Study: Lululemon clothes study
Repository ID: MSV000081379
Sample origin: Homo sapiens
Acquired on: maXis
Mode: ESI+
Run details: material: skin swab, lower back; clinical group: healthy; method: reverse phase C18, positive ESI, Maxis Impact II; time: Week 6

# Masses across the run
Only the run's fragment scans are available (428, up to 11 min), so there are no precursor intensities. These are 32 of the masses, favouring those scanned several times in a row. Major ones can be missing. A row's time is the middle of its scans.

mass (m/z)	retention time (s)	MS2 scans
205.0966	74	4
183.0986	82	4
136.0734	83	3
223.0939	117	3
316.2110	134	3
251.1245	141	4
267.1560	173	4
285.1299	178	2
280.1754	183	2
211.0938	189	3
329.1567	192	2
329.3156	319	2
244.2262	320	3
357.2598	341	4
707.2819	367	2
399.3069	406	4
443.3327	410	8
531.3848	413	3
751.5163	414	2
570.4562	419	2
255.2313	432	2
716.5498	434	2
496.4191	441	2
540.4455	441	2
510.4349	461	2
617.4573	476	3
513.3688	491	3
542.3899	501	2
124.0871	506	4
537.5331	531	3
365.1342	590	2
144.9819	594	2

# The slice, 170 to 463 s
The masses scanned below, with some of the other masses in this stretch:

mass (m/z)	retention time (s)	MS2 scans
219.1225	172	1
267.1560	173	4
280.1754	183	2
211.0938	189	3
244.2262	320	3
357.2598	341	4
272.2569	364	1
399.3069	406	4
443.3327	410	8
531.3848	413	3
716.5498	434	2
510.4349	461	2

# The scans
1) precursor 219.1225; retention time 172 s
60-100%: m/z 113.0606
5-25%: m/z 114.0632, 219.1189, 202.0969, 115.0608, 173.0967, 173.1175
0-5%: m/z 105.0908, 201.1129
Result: C10H19O5+; most likely C10H18O5 as [M+H]+. No structure assigned. Estimated probability 0.95.
Ranked candidates for C10H18O5 [M+H]+: 2-[2-(2-hydroxyethoxy)ethoxy]ethyl 2-methylprop-2-enoate, C=C(C)C(=O)OCCOCCOCCO: 0.07; O=C(OCCOCCOCCO)C1CC1 (in silico): 0.04; CC(=O)CCCC(=O)OCCOCCO (in silico): 0.03; none of these: 0.86
Assigned peaks: m/z 201.1129 C10H17O4+ (loss of H2O); m/z 173.1175 C9H17O3+ (loss of CH2O2); m/z 113.0606 C6H9O2+; m/z 105.0908 C5H13O2+

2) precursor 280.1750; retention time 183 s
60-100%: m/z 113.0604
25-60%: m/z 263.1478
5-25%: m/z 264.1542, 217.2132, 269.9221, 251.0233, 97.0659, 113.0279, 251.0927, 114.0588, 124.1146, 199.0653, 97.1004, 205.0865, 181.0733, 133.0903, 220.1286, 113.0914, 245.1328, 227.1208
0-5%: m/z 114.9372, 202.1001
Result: C12H26NO6+; most likely C12H22O6 as [M+NH4]+. No structure assigned. Estimated probability 0.93.
Ranked candidates for C12H22O6 [M+NH4]+: C=C(C)C(=O)OCCOCCOCCOCCO: 0.15; CC=CC(=O)OCCOCCOCCOCCO: 0.08; O=C(OCCOCCOCCOCCO)C1CC1 (in silico): 0.05; CC(=O)CCCC(=O)OCCOCCOCCO (in silico): 0.03; none of these: 0.69
Assigned peaks: m/z 263.1478 C12H23O6+ (loss of NH3); m/z 113.0604 C6H9O2+; m/z 97.1004 C7H13+; m/z 97.0659 C6H9O+

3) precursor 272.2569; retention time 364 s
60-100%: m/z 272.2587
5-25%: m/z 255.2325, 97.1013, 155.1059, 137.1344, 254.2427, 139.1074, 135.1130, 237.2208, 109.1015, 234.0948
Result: Composition C16H34NO2+; not identified further. Estimated probability 0.94.
Assigned peaks: m/z 272.2587 C16H34NO2+ precursor; m/z 255.2325 C16H31O2+ (loss of NH3); m/z 237.2208 C16H29O+ (loss of H2O + NH3); m/z 137.1344 C10H17+; m/z 109.1015 C8H13+; m/z 97.1013 C7H13+

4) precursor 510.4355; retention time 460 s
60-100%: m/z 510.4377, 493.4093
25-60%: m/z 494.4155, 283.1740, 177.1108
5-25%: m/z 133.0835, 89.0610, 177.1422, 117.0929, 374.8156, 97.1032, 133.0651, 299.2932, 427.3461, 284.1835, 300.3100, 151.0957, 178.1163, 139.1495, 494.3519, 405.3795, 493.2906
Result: Composition C27H60NO7+; not identified further. This ion alone may not settle the call. Estimated probability 0.97.
Assigned peaks: m/z 510.4377 C27H60NO7+ precursor; m/z 493.4093 C27H57O7+ (loss of NH3); m/z 283.1740 C12H27O7+; m/z 151.0957 C6H15O4+; m/z 139.1495 C10H19+; m/z 133.0651 C9H9O+; m/z 117.0929 C6H13O2+

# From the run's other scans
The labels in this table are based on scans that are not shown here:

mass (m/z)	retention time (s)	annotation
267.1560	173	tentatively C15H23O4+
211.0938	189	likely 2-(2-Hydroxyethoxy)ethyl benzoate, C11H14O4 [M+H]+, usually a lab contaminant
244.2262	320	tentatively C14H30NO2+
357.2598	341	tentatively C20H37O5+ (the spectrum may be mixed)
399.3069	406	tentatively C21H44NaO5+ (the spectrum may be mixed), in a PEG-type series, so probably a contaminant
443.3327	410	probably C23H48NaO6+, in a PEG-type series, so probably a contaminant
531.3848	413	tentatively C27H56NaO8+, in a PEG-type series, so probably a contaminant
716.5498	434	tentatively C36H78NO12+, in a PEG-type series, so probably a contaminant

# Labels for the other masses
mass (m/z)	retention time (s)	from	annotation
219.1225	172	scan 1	probably C10H18O5 [M+H]+
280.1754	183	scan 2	probably C12H22O6 [M+NH4]+
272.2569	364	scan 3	C16H34NO2+
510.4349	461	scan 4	probably C27H60NO7+, in a PEG-type series, so probably a contaminant